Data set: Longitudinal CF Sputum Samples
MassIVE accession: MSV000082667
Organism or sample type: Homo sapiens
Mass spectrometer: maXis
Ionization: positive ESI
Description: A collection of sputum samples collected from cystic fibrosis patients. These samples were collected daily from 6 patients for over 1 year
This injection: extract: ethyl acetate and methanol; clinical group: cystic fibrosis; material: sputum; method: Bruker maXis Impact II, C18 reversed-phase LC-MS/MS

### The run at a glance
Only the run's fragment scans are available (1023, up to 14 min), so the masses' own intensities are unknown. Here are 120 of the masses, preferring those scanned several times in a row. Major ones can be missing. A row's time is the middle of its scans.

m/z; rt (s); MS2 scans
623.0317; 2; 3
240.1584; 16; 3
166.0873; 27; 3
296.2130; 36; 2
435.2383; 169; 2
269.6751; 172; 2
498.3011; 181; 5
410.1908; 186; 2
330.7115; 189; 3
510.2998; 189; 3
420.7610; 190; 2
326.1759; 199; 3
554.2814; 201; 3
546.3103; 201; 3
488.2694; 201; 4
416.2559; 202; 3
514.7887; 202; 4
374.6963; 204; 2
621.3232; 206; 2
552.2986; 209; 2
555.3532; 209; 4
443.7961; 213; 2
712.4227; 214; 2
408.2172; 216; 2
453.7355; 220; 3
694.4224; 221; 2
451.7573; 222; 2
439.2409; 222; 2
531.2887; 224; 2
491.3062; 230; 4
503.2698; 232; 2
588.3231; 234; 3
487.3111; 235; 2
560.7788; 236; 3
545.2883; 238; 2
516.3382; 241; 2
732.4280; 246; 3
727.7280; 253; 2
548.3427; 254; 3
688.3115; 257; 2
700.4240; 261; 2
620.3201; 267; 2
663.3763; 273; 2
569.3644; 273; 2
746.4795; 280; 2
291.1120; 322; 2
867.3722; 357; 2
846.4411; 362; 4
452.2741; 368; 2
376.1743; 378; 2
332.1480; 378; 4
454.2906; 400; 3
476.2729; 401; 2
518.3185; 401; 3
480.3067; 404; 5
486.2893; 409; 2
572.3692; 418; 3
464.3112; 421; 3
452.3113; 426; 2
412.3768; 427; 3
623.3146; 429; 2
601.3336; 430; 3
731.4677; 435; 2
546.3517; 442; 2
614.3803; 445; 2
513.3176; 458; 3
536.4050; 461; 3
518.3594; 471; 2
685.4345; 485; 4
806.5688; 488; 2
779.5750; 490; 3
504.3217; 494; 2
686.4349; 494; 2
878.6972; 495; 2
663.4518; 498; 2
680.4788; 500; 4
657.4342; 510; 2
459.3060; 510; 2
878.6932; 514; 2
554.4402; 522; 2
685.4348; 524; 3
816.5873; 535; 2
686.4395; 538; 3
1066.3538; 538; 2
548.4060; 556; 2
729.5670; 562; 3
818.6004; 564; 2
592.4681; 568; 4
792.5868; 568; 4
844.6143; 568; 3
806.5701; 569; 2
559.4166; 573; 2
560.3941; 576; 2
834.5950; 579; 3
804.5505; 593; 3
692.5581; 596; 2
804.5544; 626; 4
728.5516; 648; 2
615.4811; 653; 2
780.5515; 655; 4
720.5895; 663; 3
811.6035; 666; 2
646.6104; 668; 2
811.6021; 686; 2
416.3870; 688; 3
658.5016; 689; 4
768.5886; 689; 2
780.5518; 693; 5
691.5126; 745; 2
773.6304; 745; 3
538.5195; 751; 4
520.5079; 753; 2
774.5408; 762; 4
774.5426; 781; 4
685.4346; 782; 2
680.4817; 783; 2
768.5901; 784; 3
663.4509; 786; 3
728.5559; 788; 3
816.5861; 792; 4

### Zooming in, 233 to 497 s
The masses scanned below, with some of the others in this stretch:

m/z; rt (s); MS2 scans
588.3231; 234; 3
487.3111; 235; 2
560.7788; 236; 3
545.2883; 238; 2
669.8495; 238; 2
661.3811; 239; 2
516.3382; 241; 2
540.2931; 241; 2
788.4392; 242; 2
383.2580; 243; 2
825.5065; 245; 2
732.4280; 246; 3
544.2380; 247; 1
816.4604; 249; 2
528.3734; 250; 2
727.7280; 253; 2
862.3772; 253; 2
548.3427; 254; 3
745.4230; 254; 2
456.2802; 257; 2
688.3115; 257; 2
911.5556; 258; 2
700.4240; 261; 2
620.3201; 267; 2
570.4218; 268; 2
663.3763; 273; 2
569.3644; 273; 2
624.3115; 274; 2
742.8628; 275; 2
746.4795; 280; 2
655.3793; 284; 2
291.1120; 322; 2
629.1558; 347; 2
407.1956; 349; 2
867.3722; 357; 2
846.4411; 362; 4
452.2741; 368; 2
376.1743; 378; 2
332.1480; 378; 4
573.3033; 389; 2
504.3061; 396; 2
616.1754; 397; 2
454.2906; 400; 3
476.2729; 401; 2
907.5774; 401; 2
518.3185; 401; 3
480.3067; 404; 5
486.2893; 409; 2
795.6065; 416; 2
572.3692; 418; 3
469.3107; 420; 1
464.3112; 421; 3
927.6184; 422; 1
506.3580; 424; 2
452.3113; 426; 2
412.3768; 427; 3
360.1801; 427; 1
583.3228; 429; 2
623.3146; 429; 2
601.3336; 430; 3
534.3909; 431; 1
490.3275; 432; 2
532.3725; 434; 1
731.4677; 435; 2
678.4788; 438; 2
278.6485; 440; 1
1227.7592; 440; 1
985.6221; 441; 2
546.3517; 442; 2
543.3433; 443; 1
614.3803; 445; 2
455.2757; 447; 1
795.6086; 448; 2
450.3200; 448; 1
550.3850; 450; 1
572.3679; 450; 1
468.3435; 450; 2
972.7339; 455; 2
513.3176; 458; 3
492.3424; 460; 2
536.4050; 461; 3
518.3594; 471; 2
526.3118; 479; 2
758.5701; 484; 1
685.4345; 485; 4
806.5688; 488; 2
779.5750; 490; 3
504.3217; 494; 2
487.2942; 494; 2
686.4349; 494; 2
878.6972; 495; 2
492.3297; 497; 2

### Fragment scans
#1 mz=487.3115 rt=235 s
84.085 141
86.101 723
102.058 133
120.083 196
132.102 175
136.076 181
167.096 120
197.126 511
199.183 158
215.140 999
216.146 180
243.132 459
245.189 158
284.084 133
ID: Ion C23H43N4O7+, likely [M+H]+ of C23H42N4O7; structure open.
Fragment ions: 245.189 C17H25O+; 243.132 C11H19N2O4+; 215.140 C10H19N2O3+; 197.126 C5H17N4O4+; 136.076 C8H10NO+; 132.102 C6H14NO2+

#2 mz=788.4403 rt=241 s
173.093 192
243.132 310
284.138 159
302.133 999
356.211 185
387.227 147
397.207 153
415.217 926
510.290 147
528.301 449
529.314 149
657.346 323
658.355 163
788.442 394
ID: Ion C35H62N7O13+, likely [M+H]+ of C35H61N7O13; structure open. Class: Carboxylic acids and derivatives.
Fragment ions: 788.442 precursor; 284.138 C16H18N3O2+

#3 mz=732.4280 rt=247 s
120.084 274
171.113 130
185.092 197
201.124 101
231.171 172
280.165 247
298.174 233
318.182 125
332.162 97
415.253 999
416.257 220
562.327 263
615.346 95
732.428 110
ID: Ion C36H58N7O9+, likely [M+H]+ of C36H57N7O9; structure open.
Fragment ions: 732.428 precursor; 280.165 C14H22N3O3+; 231.171 C11H23N2O3+; 201.124 C9H17N2O3+; 185.092 C8H13N2O3+; 171.113 C8H15N2O2+

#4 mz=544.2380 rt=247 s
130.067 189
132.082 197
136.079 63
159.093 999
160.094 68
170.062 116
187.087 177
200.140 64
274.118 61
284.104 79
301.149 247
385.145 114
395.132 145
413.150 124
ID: Ion C26H34N5O8+, likely [M+H]+ of C26H33N5O8; structure open.
Fragment ions: 413.150 C25H21N2O4+; 395.132 C20H19N4O5+; 301.149 C12H21N4O5+; 274.118 C14H16N3O3+; 200.140 C9H18N3O2+; 187.087 C11H11N2O+; 159.093 C10H11N2+

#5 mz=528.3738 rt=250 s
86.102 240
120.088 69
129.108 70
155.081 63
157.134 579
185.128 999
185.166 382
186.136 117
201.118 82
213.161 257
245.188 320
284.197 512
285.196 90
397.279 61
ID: Ion C26H50N5O6+, likely [M+H]+ of C26H49N5O6; structure open.
Fragment ions: 397.279 C20H37N4O4+; 285.196 C18H25N2O+; 284.197 C14H26N3O3+; 213.161 C11H21N2O2+; 185.166 C10H21N2O+; 185.128 C9H17N2O2+; 157.134 C8H17N2O+; 155.081 C7H11N2O2+

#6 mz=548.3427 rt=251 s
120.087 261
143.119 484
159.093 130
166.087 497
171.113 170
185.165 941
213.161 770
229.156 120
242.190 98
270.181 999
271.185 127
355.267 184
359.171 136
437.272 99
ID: Ion C28H46N5O6+, likely [M+H]+ of C28H45N5O6; structure open. Class: Polypeptides.
Fragment ions: 437.272 C22H37N4O5+; 359.171 C18H23N4O4+; 355.267 C18H35N4O3+; 270.181 C13H24N3O3+; 242.190 C17H24N+; 213.161 C11H21N2O2+; 185.165 C10H21N2O+; 171.113 C8H15N2O2+; 166.087 C9H12NO2+

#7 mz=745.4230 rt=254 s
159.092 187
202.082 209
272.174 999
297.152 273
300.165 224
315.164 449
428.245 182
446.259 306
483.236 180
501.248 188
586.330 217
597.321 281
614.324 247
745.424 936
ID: Ion C36H57N8O9+, likely [M+H]+ of C36H56N8O9; structure open. Class: Polypeptides.
Fragment ions: 745.424 precursor; 614.324 C30H44N7O7+; 272.174 C16H22N3O+; 159.092 C10H11N2+

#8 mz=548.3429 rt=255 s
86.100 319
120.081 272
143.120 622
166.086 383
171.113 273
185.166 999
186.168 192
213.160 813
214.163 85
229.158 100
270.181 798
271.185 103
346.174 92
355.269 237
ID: Ion C28H46N5O6+, likely [M+H]+ of C28H45N5O6; structure open. Class: Polypeptides.
Fragment ions: 355.269 C18H35N4O3+; 270.181 C13H24N3O3+; 229.158 C16H21O+; 213.160 C11H21N2O2+; 185.166 C10H21N2O+; 171.113 C8H15N2O2+; 166.086 C9H12NO2+; 120.081 C8H10N+

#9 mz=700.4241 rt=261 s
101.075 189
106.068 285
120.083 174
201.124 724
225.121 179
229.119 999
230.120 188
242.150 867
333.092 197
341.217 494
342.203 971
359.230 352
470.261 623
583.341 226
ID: Ion formula C32H58N7O10+; adduct and structure open.
Fragment ions: 470.261 C21H36N5O7+; 242.150 C11H20N3O3+; 201.124 C9H17N2O3+

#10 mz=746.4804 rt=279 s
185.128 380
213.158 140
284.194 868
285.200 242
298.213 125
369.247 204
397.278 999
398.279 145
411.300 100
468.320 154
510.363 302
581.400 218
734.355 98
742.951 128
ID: Ion C38H64N7O8+, likely [M+H]+ of C38H63N7O8; structure open.
Fragment ions: 411.300 C26H39N2O2+; 185.128 C9H17N2O2+

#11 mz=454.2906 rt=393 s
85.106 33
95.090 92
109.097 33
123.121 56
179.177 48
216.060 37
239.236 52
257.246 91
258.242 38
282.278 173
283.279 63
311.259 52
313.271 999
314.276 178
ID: Lipid: LPE 16:0 (C21H44NO7P, [M+H]+).
Fragment ions: 313.271 C19H37O3+; 311.259 C19H35O3+; 282.278 C18H36NO+; 257.246 C16H33O2+; 239.236 C16H31O+; 179.177 C13H23+

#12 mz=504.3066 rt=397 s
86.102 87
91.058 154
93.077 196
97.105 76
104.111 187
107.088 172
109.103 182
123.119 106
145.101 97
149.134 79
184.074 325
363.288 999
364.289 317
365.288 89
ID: Ion formula C25H47NO7P+; adduct and structure open.
Fragment ions: 363.288 C23H39O3+; 149.134 C11H17+; 145.101 C11H13+

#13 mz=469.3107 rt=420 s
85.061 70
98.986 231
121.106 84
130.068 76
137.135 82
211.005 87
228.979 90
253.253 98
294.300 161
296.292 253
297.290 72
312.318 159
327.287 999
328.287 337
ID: Tentative composition C22H47NO7P+. The selected precursor is its M+1 isotope peak.

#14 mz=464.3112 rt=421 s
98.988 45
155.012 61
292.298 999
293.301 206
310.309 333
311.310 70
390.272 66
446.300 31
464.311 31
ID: LPE O-18:2, C23H46NO6P, [M+H]+ (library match). Class: ether lysophosphatidylethanolamine.
Fragment ions: 464.311 precursor; 446.300 C23H45NO5P+; 390.272 C20H41NO4P+; 310.309 C20H40NO+; 292.298 C20H38N+

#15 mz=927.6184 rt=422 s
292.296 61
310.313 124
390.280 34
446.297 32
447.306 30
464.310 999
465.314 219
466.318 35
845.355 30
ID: Elutes with scan 14, and the two masses fit one molecule, C23H46NO6P, as [M+H]+ there and [2M+H]+ here. The ion is then C46H93N2O12P2+.

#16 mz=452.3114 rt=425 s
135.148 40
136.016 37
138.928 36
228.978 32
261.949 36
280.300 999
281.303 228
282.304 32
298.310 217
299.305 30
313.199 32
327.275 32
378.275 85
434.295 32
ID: Likely the lipid LPE O-17:1 (C22H46NO6P, [M+H]+).
Fragment ions: 378.275 C19H41NO4P+; 298.310 C19H40NO+; 280.300 C19H38N+

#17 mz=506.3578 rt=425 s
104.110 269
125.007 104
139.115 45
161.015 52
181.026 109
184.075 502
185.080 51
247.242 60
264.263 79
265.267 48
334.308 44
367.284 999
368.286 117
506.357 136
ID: Tentative composition C26H53NO6P+.

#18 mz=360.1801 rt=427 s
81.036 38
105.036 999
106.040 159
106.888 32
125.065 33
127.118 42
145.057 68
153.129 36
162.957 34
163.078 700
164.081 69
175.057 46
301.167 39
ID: Ion formula C20H26NO5+; adduct and structure open. This ion alone may not settle the call. Much of the strong signal is not assigned to this ion.

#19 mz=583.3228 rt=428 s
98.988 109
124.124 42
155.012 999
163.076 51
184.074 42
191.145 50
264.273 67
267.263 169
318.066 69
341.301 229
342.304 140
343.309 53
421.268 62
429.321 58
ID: Tentative composition C27H52O11P+. A better scan would help confirm this.
Fragment ions: 429.321 C24H45O6+; 421.268 C21H42O6P+; 163.076 C10H11O2+

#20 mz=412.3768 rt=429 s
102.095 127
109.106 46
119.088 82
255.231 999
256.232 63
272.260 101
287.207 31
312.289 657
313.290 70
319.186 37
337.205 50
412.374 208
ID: Tentative composition C25H50NO3+. A better scan would help confirm this.
Fragment ions: 412.374 precursor; 312.289 C19H38NO2+; 255.231 C16H31O2+

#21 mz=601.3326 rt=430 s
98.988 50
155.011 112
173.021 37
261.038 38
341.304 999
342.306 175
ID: Tentatively the lipid LPI 18:0 (C27H53O12P, [M+H]+).
Fragment ions: 341.304 C21H41O3+

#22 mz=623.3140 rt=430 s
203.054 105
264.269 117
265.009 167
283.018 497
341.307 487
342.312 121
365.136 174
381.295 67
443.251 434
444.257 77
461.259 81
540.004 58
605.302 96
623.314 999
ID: Elutes with scan 21, and the two masses fit one molecule, C27H53O12P, as [M+H]+ there and [M+Na]+ here. Tentatively the lipid LPI 18:0 (C27H53O12P, [M+Na]+).
Fragment ions: 623.314 precursor; 605.302 C27H51NaO11P+; 443.251 C21H41NaO6P+; 381.295 C21H42NaO4+; 341.307 C21H41O3+

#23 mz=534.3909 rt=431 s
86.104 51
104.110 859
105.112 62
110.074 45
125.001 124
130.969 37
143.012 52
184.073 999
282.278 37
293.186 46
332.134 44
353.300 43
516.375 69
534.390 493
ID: Ion C28H57NO6P+, likely [M+H]+ of C28H56NO6P; structure open. Class: Glycerophospholipids.
Fragment ions: 534.390 precursor; 516.375 C28H55NO5P+; 293.186 C14H30O4P+; 184.073 C5H15NO4P+

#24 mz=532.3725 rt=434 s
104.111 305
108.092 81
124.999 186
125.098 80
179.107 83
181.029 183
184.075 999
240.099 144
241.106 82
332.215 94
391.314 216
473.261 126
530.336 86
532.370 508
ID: Ion C28H55NO6P+, likely [M+H]+ of C28H54NO6P; structure open. Class: Glycerophospholipids. A better scan would help confirm this.
Fragment ions: 532.370 precursor; 184.075 C12H10NO+; 179.107 C11H15O2+; 124.999 C2H6O4P+

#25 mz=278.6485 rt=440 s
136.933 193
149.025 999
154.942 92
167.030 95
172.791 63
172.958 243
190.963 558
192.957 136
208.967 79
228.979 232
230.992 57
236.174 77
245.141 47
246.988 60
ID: Reads as inorganic or metal-containing ion. A better scan would help confirm this.

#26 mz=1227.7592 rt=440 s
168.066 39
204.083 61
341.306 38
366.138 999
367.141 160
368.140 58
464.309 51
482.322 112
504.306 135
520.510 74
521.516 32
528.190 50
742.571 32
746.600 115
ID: Ion C60H111N2O23+, likely [M+H]+ of C60H110N2O23; structure open. A better scan would help confirm this.
Possible structures for C60H110N2O23 [M+H]+ (probability): Gb4Cer d18:1/16:0, CCCCCCCCCCCCCC=CC(O)C(COC1OC(CO)C(OC2OC(CO)C(OC3OC(CO)C(O)C(OC4OC(CO)C(O)C(O)C4NC(C)=O)C3O)C(O)C2O)C(O)C1O)NC(=O)CCCCCCCCCCCCCCC, p=0.11; GA1 d18:1/16:0, CCCCCCCCCCCCCC=CC(O)C(COC1OC(CO)C(OC2OC(CO)C(OC3OC(CO)C(O)C(OC4OC(CO)C(O)C(O)C4O)C3NC(C)=O)C(O)C2O)C(O)C1O)NC(=O)CCCCCCCCCCCCCCC, p=0.08; GA1 d20:1/14:0, CCCCCCCCCCCCCCCC=CC(O)C(COC1OC(CO)C(OC2OC(CO)C(OC3OC(CO)C(O)C(OC4OC(CO)C(O)C(O)C4O)C3NC(C)=O)C(O)C2O)C(O)C1O)NC(=O)CCCCCCCCCCCCC, p=0.05; GA1 d18:0/28:5, CCCCCCC=CCCCCCCCC(=O)NC(COC1OC(CO)C(OC2OC(CO)C(OC3OC(CO)C(O)C(OC4OC(CO)C(O)C(O)C4O)C3NC(C)=O)C(O)C2O)C(O)C1O)C(O)CCCCCCCCCCCCCCC, p=0.03; GA1 d20:0/14:1, CCCCC=CCCCCCCCC(=O)NC(COC1OC(CO)C(OC2OC(CO)C(OC3OC(CO)C(O)C(OC4OC(CO)C(O)C(O)C4O)C3NC(C)=O)C(O)C2O)C(O)C1O)C(O)CCCCCCCCCCCCCCCCC, p=0.03; other, p=0.70
Fragment ions: 366.138 C14H24NO10+

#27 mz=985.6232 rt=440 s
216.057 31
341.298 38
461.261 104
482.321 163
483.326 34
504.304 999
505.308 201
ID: Tentative composition C46H96N2NaO14P2+.

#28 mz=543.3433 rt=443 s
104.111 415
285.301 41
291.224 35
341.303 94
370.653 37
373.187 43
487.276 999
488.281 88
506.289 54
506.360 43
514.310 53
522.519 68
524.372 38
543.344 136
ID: Tentatively the lipid LPS 18:0 (C24H48NO9P, [M+NH4]+). This ion alone may not settle the call.
Fragment ions: 543.344 precursor; 514.310 C23H49NO9P+; 487.276 C20H44N2O9P+; 341.303 C21H41O3+

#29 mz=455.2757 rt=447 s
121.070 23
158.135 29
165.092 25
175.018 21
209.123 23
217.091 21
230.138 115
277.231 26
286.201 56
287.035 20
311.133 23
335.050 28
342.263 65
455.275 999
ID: Ion formula C26H40NaO5+; adduct and structure open. This ion alone may not settle the call.

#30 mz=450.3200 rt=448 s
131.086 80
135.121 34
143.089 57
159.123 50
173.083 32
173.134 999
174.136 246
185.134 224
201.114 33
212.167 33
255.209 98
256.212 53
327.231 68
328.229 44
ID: Tentative composition C26H44NO5+. A better scan would help confirm this.

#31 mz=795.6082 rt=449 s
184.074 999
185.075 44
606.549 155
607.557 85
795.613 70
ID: Tentatively the lipid PC O-38:5 (C46H84NO7P, [M+H]+). The selected precursor is its M+1 isotope peak.

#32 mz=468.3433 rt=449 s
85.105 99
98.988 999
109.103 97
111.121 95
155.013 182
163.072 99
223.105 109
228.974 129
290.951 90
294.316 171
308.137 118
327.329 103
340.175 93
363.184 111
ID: Ion formula C23H51NO6P+; adduct and structure open. A better scan would help confirm this.

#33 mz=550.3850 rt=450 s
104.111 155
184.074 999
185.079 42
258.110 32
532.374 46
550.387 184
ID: [M+H]+ of LPC 20:1, C28H56NO7P.
Fragment ions: 550.387 precursor; 532.374 C28H55NO6P+

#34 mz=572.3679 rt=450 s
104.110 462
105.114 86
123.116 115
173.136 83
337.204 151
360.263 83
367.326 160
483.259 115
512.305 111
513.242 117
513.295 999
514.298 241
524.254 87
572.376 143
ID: Appears at about the same time as scan 33, and the two masses fit one molecule, C28H56NO7P, as [M+H]+ there and [M+Na]+ here. Tentatively the lipid LPC 20:1 (C28H56NO7P, [M+Na]+).
Fragment ions: 513.295 C25H47NaO7P+; 123.116 C9H15+

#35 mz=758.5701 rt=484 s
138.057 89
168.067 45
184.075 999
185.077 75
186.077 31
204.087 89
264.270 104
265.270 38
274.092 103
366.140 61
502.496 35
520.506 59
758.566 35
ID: Tentative composition C42H81NO8P+. Class: Glycerophospholipids.
Fragment ions: 758.566 precursor; 520.506 C34H66NO2+; 264.270 C18H34N+; 204.087 C8H14NO5+

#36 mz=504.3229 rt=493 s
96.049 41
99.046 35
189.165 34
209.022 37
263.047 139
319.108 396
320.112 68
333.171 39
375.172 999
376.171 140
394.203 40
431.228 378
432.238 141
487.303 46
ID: Tentatively CC(C)(C)c1cc2c(c(C(C)(C)C)c1)OP(=O)(O)Oc1c(cc(C(C)(C)C)cc1C(C)(C)C)C2 (C29H43O4P, [M+NH4]+).
Possible structures for C29H43O4P [M+NH4]+ (probability): CC(C)(C)c1cc2c(c(C(C)(C)C)c1)OP(=O)(O)Oc1c(cc(C(C)(C)C)cc1C(C)(C)C)C2, p=0.58; other, p=0.42
Fragment ions: 375.172 C21H28O4P+; 319.108 C17H20O4P+

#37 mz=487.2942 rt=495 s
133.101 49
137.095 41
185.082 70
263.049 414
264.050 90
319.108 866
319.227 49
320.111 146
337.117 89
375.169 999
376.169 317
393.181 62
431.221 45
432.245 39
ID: Comes out with scan 36, and the two masses fit one molecule, C29H43O4P, as [M+NH4]+ there and [M+H]+ here. Tentatively CC(C)(C)c1cc2c(c(C(C)(C)C)c1)OP(=O)(O)Oc1c(cc(C(C)(C)C)cc1C(C)(C)C)C2 (C29H43O4P, [M+H]+).
Possible structures for C29H43O4P [M+H]+ (probability): CC(C)(C)c1cc2c(c(C(C)(C)C)c1)OP(=O)(O)Oc1c(cc(C(C)(C)C)cc1C(C)(C)C)C2, p=0.54; other, p=0.46
Fragment ions: 375.169 C21H28O4P+; 319.108 C17H20O4P+; 137.095 C9H13O+; 133.101 C10H13+

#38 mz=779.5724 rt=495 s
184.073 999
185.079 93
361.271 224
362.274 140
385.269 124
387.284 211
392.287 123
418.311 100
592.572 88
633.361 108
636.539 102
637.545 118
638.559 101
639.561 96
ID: Tentative composition C45H81NO7P+. The selected precursor is its M+1 isotope peak.

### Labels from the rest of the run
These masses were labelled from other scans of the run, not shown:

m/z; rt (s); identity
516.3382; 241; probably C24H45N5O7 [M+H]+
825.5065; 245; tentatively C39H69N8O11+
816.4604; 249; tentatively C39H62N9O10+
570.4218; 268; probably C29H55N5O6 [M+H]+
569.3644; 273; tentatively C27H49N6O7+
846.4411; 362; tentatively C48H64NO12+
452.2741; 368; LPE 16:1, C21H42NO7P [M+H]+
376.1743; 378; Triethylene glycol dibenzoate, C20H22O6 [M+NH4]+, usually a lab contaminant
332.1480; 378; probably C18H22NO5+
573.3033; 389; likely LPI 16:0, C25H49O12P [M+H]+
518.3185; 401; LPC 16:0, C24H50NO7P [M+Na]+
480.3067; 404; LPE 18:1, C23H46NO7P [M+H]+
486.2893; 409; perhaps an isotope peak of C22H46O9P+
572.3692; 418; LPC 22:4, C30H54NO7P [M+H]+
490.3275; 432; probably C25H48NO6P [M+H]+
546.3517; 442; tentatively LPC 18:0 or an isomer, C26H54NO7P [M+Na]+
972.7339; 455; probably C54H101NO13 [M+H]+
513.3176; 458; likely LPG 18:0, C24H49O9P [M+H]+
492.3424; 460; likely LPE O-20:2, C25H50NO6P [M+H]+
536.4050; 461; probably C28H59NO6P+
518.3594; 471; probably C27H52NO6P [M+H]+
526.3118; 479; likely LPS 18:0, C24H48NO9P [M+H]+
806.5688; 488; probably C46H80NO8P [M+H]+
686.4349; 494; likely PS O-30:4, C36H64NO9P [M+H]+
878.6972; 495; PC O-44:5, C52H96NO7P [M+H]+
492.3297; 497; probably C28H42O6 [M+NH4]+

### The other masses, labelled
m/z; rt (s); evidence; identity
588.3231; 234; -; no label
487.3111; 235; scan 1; probably C23H42N4O7 [M+H]+
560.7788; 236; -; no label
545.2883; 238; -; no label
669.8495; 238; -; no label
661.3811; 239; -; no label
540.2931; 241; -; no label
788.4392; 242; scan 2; probably C35H61N7O13 [M+H]+
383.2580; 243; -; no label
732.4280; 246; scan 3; probably C36H57N7O9 [M+H]+
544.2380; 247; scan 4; probably C26H33N5O8 [M+H]+
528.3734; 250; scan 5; probably C26H49N5O6 [M+H]+
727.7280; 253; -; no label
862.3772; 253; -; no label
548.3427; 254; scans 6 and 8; probably C28H45N5O6 [M+H]+
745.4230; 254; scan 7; probably C36H56N8O9 [M+H]+
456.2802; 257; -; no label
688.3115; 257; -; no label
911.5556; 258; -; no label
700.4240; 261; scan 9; C32H58N7O10+
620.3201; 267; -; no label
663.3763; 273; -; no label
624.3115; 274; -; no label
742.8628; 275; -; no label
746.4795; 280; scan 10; probably C38H63N7O8 [M+H]+
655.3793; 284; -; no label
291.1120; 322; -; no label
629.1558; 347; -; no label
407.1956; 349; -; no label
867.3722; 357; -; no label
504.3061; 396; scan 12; C25H47NO7P+
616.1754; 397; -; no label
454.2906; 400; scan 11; LPE 16:0, C21H44NO7P [M+H]+
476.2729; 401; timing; probably [M+Na]+ of the molecule that gives 454.2906 (LPE 16:0)
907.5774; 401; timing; probably [2M+H]+ of the molecule that gives 454.2906 (LPE 16:0)
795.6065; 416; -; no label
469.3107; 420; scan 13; perhaps an isotope peak of C22H47NO7P+
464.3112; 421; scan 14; putatively LPE O-18:2, C23H46NO6P [M+H]+
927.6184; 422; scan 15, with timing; probably [2M+H]+ of the molecule that gives 464.3112 (putatively LPE O-18:2)
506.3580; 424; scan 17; tentatively C26H53NO6P+
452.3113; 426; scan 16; likely LPE O-17:1, C22H46NO6P [M+H]+
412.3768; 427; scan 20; tentatively C25H50NO3+
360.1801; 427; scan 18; probably C20H26NO5+ (the spectrum may be mixed)
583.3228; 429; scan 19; tentatively C27H52O11P+
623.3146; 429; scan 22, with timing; probably [M+Na]+ of the molecule that gives 601.3336 (tentatively LPI 18:0)
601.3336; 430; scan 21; tentatively LPI 18:0, C27H53O12P [M+H]+
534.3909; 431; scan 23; probably C28H56NO6P [M+H]+
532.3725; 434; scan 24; probably C28H54NO6P [M+H]+
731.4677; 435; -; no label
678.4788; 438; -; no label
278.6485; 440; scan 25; probably an inorganic or metal-containing ion
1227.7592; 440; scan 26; probably C60H110N2O23 [M+H]+
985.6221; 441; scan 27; tentatively C46H96N2NaO14P2+
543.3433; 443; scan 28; tentatively LPS 18:0, C24H48NO9P [M+NH4]+
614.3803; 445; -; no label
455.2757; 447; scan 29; probably C26H40NaO5+
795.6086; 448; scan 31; perhaps an isotope peak of C46H85NO7P+
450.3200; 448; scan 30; tentatively C26H44NO5+
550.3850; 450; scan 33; LPC 20:1, C28H56NO7P [M+H]+
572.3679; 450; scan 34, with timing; probably [M+Na]+ of the molecule that gives 550.3850 (LPC 20:1)
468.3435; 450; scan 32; probably C23H51NO6P+
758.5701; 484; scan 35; tentatively C42H81NO8P+
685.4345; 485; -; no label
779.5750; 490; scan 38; perhaps an isotope peak of C45H81NO7P+
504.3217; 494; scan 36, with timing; probably [M+NH4]+ of the molecule that gives 487.2942 (C29H43O4P), usually a lab contaminant
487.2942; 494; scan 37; tentatively CC(C)(C)c1cc2c(c(C(C)(C)C)c1)OP(=O)(O)Oc1c(cc(C(C)(C)C)cc1C(C)(C)C)C2, C29H43O4P [M+H]+, usually a lab contaminant

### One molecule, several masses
- At 400 s, 3 masses probably come from one molecule, LPE 16:0 (C21H44NO7P): 454.2906 [M+H]+, 476.2729 [M+Na]+ and 907.5774 [2M+H]+.
- At 421 s, 2 masses probably come from one molecule, putatively LPE O-18:2 (C23H46NO6P): 464.3112 [M+H]+ and 927.6184 [2M+H]+.
- At 430 s, 2 masses probably come from one molecule, tentatively LPI 18:0 (C27H53O12P): 601.3336 [M+H]+ and 623.3146 [M+Na]+.
- At 450 s, 2 masses probably come from one molecule, LPC 20:1 (C28H56NO7P): 550.3850 [M+H]+ and 572.3679 [M+Na]+.
- At 494 s, 2 masses probably come from one molecule, tentatively CC(C)(C)c1cc2c(c(C(C)(C)C)c1)OP(=O)(O)Oc1c(cc(C(C)(C)C)cc1C(C)(C)C)C2 (C29H43O4P), usually a lab contaminant: 487.2942 [M+H]+ and 504.3217 [M+NH4]+.